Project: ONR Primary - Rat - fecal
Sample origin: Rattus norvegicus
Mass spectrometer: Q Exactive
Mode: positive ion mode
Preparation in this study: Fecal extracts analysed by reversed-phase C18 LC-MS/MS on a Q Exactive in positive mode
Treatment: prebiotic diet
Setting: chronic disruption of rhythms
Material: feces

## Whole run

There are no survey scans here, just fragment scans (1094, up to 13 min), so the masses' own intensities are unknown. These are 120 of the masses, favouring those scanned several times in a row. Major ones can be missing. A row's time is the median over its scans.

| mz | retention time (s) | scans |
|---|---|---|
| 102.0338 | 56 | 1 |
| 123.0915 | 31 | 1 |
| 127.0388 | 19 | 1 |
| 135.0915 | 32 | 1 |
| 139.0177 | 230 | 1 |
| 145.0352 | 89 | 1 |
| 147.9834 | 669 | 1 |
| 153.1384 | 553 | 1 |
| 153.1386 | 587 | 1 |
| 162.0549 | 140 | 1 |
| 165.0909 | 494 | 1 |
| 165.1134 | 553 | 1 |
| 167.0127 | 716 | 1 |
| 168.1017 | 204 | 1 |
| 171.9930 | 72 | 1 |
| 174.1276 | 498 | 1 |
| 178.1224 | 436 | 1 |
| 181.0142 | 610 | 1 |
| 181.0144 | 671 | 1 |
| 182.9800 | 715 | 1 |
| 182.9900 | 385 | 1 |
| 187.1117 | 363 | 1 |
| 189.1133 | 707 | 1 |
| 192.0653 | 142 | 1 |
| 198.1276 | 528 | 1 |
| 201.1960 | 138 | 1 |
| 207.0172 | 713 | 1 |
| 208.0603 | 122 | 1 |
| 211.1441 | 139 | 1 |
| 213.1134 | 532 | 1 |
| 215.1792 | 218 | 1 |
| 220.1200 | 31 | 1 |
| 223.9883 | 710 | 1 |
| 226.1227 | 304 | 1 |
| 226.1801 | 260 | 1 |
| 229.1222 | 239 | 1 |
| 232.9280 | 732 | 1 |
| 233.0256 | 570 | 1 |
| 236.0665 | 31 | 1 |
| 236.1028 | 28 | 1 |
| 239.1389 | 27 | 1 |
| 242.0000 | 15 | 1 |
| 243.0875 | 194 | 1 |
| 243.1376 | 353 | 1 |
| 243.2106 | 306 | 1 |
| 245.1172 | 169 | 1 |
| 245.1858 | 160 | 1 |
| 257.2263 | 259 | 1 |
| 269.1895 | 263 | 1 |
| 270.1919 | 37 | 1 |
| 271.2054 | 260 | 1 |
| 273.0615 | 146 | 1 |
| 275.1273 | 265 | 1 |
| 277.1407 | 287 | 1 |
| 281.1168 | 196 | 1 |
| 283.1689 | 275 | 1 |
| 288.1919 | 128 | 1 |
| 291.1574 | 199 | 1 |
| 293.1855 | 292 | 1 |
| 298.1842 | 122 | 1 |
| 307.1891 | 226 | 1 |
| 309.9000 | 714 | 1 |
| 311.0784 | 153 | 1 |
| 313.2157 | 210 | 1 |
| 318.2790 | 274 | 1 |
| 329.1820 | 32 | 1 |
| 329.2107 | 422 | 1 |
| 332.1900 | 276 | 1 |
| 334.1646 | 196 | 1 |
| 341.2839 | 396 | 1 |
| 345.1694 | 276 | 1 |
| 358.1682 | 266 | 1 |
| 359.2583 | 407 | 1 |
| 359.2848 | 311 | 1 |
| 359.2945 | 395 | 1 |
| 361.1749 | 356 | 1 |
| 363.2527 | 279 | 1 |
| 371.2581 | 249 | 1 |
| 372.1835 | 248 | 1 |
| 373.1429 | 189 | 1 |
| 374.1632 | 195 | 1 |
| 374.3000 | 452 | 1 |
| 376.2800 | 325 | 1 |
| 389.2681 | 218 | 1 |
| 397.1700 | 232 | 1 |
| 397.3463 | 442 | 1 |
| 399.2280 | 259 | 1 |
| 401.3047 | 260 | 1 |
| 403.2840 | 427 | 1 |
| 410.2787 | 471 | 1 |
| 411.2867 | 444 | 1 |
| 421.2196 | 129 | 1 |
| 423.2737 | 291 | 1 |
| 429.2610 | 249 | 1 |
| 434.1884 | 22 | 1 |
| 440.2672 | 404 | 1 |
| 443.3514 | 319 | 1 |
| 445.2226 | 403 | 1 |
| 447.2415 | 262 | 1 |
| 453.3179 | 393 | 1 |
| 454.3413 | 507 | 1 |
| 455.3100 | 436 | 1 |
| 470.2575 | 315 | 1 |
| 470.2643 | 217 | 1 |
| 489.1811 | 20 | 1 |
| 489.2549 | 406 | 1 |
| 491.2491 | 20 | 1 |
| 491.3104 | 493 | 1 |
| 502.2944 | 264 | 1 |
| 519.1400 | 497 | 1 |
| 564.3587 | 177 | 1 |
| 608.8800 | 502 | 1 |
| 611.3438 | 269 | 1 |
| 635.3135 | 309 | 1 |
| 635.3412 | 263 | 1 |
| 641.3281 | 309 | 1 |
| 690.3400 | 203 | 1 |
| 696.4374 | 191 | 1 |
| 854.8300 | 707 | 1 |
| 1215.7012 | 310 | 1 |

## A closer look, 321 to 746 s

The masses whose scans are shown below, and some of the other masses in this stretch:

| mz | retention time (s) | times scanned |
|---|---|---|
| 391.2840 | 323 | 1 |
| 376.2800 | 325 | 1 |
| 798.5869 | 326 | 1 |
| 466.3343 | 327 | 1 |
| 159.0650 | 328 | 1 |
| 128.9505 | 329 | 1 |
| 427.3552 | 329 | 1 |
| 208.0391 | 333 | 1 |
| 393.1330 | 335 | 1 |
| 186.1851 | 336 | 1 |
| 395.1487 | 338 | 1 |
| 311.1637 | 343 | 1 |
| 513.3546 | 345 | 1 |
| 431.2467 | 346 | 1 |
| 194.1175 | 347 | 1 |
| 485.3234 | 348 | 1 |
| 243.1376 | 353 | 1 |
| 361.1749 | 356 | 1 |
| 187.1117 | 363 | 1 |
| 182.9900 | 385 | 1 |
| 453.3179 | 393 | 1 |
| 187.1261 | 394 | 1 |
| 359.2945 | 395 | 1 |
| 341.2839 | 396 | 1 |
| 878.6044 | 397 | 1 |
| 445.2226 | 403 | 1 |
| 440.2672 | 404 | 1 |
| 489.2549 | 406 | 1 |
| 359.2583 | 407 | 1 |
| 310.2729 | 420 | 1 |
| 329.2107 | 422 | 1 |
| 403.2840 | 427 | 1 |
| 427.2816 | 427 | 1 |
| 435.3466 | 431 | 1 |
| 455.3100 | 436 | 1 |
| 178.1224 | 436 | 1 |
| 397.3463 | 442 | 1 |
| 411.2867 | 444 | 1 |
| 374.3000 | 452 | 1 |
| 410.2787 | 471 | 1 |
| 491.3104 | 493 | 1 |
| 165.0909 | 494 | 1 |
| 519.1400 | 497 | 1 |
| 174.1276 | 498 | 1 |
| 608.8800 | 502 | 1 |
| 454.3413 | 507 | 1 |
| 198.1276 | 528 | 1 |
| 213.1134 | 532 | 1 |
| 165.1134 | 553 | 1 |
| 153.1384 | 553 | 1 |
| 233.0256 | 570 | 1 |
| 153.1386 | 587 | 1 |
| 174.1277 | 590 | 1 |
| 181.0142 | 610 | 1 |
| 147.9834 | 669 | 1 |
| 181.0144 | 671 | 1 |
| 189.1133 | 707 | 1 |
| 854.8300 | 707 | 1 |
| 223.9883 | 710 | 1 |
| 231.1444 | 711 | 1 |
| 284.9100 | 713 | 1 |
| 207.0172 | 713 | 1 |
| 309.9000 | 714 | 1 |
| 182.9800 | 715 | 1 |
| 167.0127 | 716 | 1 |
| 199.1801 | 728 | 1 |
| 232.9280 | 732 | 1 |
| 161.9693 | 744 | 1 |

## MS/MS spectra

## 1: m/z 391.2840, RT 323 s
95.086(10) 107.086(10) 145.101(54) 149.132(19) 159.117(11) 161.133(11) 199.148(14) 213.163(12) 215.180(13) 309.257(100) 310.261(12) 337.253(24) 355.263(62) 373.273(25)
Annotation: [M+H]+ of 12-Ketolithocholic acid (C24H38O4); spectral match. CC(CCC(=O)O)C1CCC2C3CCC4CC(O)CCC4(C)C3CC(=O)C12C.
Annotated peaks: 95.086 C7H11+; 107.086 C8H11+; 145.101 C11H13+; 149.132 C11H17+; 159.117 C12H15+; 161.133 C12H17+; 199.148 C15H19+; 213.163 C16H21+; 215.180 C16H23+; 309.257 C23H33+; 337.253 C24H33O+; 355.263 C24H35O2+; 373.273 C24H37O3+

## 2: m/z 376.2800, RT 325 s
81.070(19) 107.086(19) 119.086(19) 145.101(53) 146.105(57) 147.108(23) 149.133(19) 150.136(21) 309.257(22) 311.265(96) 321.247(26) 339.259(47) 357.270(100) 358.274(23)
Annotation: By mass alone: 149.133 C11H17+, 145.101 C11H13+, 119.086 C9H11+, 107.086 C8H11+, 81.070 C6H9+.

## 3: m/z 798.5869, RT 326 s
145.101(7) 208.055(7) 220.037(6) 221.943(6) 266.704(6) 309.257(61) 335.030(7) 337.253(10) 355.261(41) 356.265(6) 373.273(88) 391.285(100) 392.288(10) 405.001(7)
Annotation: Appears at about the same time as scan 1, and together they fit one molecule, C24H38O4, as [M+H]+ there and [2M+NH4]+ here. [2M+NH4]+ of C24H38O4; probably 12-Ketolithocholic acid, CC(CCC(=O)O)C1CCC2C3CCC4CC(O)CCC4(C)C3CC(=O)C12C or a near isomer. (p = 0.78). Likely class: Steroids and steroid derivatives. This ion alone may not settle the call.
Annotated peaks: 145.101 C11H13+; 309.257 C23H33+; 337.253 C24H33O+; 373.273 C24H37O3+; 391.285 C24H39O4+

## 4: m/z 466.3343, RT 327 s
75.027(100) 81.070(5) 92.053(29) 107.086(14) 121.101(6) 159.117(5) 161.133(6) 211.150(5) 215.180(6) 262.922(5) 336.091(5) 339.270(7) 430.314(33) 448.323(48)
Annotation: [M+H]+ of C27H47NO3S; a weak lead is CSCCNC(=O)CCC(C)C1CCC2C3C(O)CC4CC(O)CCC4(C)C3CCC12C or something close to it. (p = 0.51).
Candidates for C27H47NO3S [M+H]+, with the chance of each: CSCCNC(=O)CCC(C)C1CCC2C3C(O)CC4CC(O)CCC4(C)C3CCC12C 0.19; CSCCNC(=O)CCC(C)C1CCC2C3CCC4CC(O)CCC4(C)C3CC(O)C12C 0.08; CSCCNC(=O)CCC(C)C1CCC2C3CC(O)C4CC(O)CCC4(C)C3CCC12C (in silico) 0.05; none of these 0.68
Annotated peaks: 75.027 C3H7S+; 81.070 C6H9+; 92.053 C3H10NS+; 107.086 C8H11+; 121.101 C9H13+; 159.117 C12H15+; 161.133 C12H17+; 215.180 C16H23+; 430.314 C27H44NOS+; 448.323 C27H46NO2S+

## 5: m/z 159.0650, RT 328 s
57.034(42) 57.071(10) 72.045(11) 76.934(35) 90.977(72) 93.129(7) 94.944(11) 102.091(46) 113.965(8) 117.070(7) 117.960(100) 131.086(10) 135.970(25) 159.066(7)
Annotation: Likely inorganic or metal-containing ion. A better scan would help confirm this. (p = 0.78)

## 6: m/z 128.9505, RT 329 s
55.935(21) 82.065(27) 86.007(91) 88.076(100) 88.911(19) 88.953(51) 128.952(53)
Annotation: Likely inorganic or metal-containing ion. A better scan would help confirm this. (p = 0.74)

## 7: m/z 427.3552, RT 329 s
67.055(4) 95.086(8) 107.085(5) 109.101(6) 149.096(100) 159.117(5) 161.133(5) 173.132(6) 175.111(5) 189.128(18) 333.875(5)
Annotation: Likely formula C29H46O2 ([M+H]+, ion C29H47O2+). (p = 0.83).
Candidates for C29H46O2 [M+H]+, with the chance of each: CC(C)=CCCC(C)=CCCC(C)CCCC1(C)CCc2c(C)c(O)c(C)c(C)c2O1 0.14; CC(=CCCC1(C)CCc2c(C)cc(C)c(C)c2O1)CCC=C(C)CCCC(C)CO (in silico) 0.09; none of these 0.77
Annotated peaks: 67.055 C5H7+; 95.086 C7H11+; 107.085 C8H11+; 109.101 C8H13+; 149.096 C10H13O+; 159.117 C12H15+; 161.133 C12H17+; 173.132 C13H17+; 175.111 C12H15O+; 189.128 C13H17O+

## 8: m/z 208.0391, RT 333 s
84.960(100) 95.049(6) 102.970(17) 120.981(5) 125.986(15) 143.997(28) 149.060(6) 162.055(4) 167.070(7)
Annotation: Likely inorganic or metal-containing ion. (p = 0.80)

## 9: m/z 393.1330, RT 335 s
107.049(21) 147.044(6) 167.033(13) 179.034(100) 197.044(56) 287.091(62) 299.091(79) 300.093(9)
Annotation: Likely formula C23H20O6 ([M+H]+, ion C23H21O6+). (p = 1.00).
Candidates for C23H20O6 [M+H]+, with the chance of each: COc1cc(O)c(Cc2ccccc2O)c(O)c1C(=O)C=Cc1ccc(O)cc1 0.17; methylphelligrin A, COc1cc2c(c(O)c1Cc1ccccc1O)C(=O)CC(c1ccc(O)cc1)O2 0.14; Methylphelligrin B, COc1cc(O)c2c(c1Cc1ccccc1O)OC(c1ccc(O)cc1)CC2=O 0.11; COc1cc(O)c(Cc2ccccc2O)c2c1C(=O)CC(c1ccc(O)cc1)O2 (in silico) 0.10; none of these 0.48
Annotated peaks: 107.049 C7H7O+; 147.044 C9H7O2+; 167.033 C8H7O4+; 179.034 C9H7O4+; 197.044 C9H9O5+; 287.091 C16H15O5+; 299.091 C17H15O5+

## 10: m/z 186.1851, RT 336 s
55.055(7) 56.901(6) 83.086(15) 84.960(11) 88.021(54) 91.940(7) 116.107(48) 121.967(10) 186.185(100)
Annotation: Ion formula C11H24NO+; adduct and structure open. A better scan would help confirm this.

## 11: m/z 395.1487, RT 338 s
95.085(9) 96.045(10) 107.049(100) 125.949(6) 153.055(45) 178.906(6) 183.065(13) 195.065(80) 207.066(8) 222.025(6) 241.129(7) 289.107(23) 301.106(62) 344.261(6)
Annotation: Tentatively COc1cc(O)c(Cc2ccccc2O)c(O)c1C(=O)CCc1ccc(O)cc1 (C23H22O6, [M+H]+). (p = 0.57). Likely class: Diarylheptanoids.
Candidates for C23H22O6 [M+H]+, with the chance of each: COc1cc(O)c(Cc2ccccc2O)c(O)c1C(=O)CCc1ccc(O)cc1 0.57; none of these 0.43
Annotated peaks: 95.085 C7H11+; 107.049 C7H7O+; 153.055 C8H9O3+; 183.065 C9H11O4+; 195.065 C10H11O4+; 207.066 C11H11O4+; 289.107 C16H17O5+

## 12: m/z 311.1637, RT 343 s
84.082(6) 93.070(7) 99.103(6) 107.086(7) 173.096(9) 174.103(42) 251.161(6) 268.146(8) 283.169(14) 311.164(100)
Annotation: Neutral losses: CO to 283.169. By mass alone: 107.086 C8H11+, 93.070 C7H9+.

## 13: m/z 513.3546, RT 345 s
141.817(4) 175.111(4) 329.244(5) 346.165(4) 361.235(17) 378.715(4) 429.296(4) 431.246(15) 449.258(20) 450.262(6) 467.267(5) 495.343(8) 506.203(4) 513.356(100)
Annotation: Best ion formula, uncertain: C30H50NaO5+. A better scan would help confirm this.

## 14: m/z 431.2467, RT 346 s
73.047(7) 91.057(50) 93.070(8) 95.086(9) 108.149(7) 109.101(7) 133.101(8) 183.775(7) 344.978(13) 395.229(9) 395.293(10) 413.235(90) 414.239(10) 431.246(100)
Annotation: By mass alone: 133.101 C10H13+, 109.101 C8H13+, 95.086 C7H11+, 93.070 C7H9+.

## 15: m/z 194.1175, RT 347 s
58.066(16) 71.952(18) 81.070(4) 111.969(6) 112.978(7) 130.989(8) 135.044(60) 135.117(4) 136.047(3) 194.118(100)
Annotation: Likely formula C11H16NO2 ([M]+, ion C11H16NO2+). (p = 0.80).
Candidates for C11H16NO2 [M]+, with the chance of each: (4-carboxyphenyl)methyl-trimethylazanium, C[N+](C)(C)Cc1ccc(C(=O)O)cc1 0.48; (3-carboxyphenyl)methyl-trimethylazanium, C[N+](C)(C)Cc1cccc(C(=O)O)c1 0.03; none of these 0.49
Annotated peaks: 58.066 C3H8N+; 81.070 C6H9+; 135.044 C8H7O2+; 135.117 C10H15+; 194.118 C11H16NO2+ (precursor)

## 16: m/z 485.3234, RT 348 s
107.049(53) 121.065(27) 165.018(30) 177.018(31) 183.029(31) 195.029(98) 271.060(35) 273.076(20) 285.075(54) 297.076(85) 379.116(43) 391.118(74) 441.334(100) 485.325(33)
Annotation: Neutral losses: CO2 to 441.334. By mass alone: 121.065 C8H9O+, 107.049 C7H7O+.

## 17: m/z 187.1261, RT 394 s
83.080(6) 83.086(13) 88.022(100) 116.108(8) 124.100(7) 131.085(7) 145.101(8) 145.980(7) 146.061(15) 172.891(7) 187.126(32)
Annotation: Best ion formula, uncertain: C9H19N2S+. (p = 0.81).
Candidates for C9H18N2S [M+H]+, with the chance of each: 3-cyclohexyl-1,1-dimethylthiourea, CN(C)C(=S)NC1CCCCC1 0.32; none of these 0.68
Annotated peaks: 83.086 C6H11+; 88.022 C3H6NS+; 187.126 C9H19N2S+ (precursor)

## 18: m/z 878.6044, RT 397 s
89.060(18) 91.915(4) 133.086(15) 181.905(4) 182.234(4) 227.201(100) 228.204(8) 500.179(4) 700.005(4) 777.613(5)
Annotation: By mass alone: 133.086 C6H13O3+, 89.060 C4H9O2+.

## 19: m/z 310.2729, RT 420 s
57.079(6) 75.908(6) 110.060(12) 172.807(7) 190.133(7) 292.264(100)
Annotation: Best ion formula, uncertain: C19H36NO2+. (p = 0.82).
Annotated peaks: 110.060 C6H8NO+; 292.264 C19H34NO+

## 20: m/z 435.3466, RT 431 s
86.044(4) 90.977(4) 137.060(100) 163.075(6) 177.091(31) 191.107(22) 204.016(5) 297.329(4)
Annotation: Likely formula C27H46O4 ([M+H]+, ion C27H47O4+). (p = 0.72).
Candidates for C27H46O4 [M+H]+, with the chance of each: [16]-Gingerol, CCCCCCCCCCCCCCCC(O)CC(=O)CCc1ccc(O)c(OC)c1 0.35; Cc1cc(O)cc2c1OC(C)(CCCC(C)CCCC(C)CCCC(CO)CO)CC2 0.05; none of these 0.60
Annotated peaks: 137.060 C8H9O2+; 163.075 C10H11O2+; 177.091 C11H13O2+; 191.107 C12H15O2+

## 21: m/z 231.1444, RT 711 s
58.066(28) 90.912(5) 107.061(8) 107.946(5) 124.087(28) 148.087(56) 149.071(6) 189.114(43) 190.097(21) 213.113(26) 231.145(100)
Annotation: By mass alone: 124.087 C6H10N3+, 58.066 C3H8N+.

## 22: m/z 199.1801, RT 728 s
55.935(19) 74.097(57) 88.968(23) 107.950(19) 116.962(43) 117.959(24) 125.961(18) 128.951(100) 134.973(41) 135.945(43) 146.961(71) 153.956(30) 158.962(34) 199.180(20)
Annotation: Likely inorganic or metal-containing ion. (p = 0.80)

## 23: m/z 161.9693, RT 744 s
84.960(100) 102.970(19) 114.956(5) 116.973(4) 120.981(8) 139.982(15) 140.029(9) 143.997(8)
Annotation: Likely inorganic or metal-containing ion. (p = 0.80)

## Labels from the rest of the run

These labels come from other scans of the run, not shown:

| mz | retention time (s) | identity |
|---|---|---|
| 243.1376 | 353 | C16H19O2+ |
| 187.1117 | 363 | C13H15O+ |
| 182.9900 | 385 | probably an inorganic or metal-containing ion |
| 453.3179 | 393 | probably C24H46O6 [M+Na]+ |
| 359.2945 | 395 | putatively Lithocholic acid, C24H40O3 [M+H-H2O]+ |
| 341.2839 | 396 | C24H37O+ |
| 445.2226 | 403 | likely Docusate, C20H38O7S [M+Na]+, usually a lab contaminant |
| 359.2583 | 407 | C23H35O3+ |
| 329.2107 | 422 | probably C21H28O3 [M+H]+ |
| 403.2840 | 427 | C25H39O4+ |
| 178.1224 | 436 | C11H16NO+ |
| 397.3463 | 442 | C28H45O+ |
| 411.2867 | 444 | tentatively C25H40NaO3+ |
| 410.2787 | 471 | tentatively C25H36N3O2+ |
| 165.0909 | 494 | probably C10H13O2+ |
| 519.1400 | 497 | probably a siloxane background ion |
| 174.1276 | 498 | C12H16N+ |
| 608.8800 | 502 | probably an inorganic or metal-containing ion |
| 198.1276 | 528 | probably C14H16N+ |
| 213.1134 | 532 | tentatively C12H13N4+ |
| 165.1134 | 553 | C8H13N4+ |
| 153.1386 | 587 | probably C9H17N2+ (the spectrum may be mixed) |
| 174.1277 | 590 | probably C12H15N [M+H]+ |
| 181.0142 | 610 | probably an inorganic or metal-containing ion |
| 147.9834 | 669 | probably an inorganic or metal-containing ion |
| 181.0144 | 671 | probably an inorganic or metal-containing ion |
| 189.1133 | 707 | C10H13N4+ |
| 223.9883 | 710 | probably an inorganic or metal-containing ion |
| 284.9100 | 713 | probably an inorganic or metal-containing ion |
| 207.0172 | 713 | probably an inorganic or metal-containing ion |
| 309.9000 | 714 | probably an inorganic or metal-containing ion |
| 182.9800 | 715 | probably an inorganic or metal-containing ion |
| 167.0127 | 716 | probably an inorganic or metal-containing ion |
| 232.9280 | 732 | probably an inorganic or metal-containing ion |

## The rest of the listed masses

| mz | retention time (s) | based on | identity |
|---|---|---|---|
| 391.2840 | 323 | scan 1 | putatively 12-Ketolithocholic acid, C24H38O4 [M+H]+ |
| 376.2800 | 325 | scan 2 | unlabelled |
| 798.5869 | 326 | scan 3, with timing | probably [2M+NH4]+ of the molecule that gives 391.2840 (putatively 12-Ketolithocholic acid) |
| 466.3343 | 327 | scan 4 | tentatively CSCCNC(=O)CCC(C)C1CCC2C3C(O)CC4CC(O)CCC4(C)C3CCC12C or an isomer, C27H47NO3S [M+H]+ |
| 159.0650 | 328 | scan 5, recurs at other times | probably an inorganic or metal-containing ion (perhaps background, or a peak's tail) |
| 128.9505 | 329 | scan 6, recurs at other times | probably an inorganic or metal-containing ion (perhaps background, or a peak's tail) |
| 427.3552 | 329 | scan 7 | probably C29H46O2 [M+H]+ |
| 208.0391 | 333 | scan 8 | probably an inorganic or metal-containing ion |
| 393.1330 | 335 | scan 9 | probably C23H20O6 [M+H]+ |
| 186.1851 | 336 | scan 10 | probably C11H24NO+ |
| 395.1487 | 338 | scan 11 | tentatively COc1cc(O)c(Cc2ccccc2O)c(O)c1C(=O)CCc1ccc(O)cc1, C23H22O6 [M+H]+ |
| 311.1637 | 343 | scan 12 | unlabelled |
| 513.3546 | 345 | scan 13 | tentatively C30H50NaO5+ |
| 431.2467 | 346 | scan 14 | unlabelled |
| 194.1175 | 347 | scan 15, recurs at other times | probably C11H16NO2 [M]+ (perhaps background, or a peak's tail) |
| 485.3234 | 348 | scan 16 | unlabelled |
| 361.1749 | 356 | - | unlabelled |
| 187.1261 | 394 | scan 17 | tentatively C9H19N2S+ |
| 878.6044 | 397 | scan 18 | unlabelled |
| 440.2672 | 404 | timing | probably [M+NH4]+ of the molecule that gives 445.2226 (likely Docusate), usually a lab contaminant |
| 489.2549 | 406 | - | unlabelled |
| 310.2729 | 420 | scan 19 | tentatively C19H36NO2+ |
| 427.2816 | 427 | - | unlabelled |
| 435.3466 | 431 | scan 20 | probably C27H46O4 [M+H]+ |
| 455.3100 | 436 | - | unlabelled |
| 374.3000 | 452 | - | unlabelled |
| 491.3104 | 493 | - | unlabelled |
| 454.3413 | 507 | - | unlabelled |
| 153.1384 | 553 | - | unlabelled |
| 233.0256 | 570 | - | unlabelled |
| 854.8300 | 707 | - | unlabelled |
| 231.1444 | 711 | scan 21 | unlabelled |
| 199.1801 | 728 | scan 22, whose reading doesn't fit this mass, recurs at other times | unlabelled (perhaps background, or a peak's tail) |
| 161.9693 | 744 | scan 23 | probably an inorganic or metal-containing ion |

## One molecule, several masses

- At 323 s, 2 masses probably come from one molecule, putatively 12-Ketolithocholic acid (C24H38O4): 391.2840 [M+H]+ and 798.5869 [2M+NH4]+.
- At 403 s, 2 masses probably come from one molecule, likely Docusate (C20H38O7S), usually a lab contaminant: 445.2226 [M+Na]+ and 440.2672 [M+NH4]+.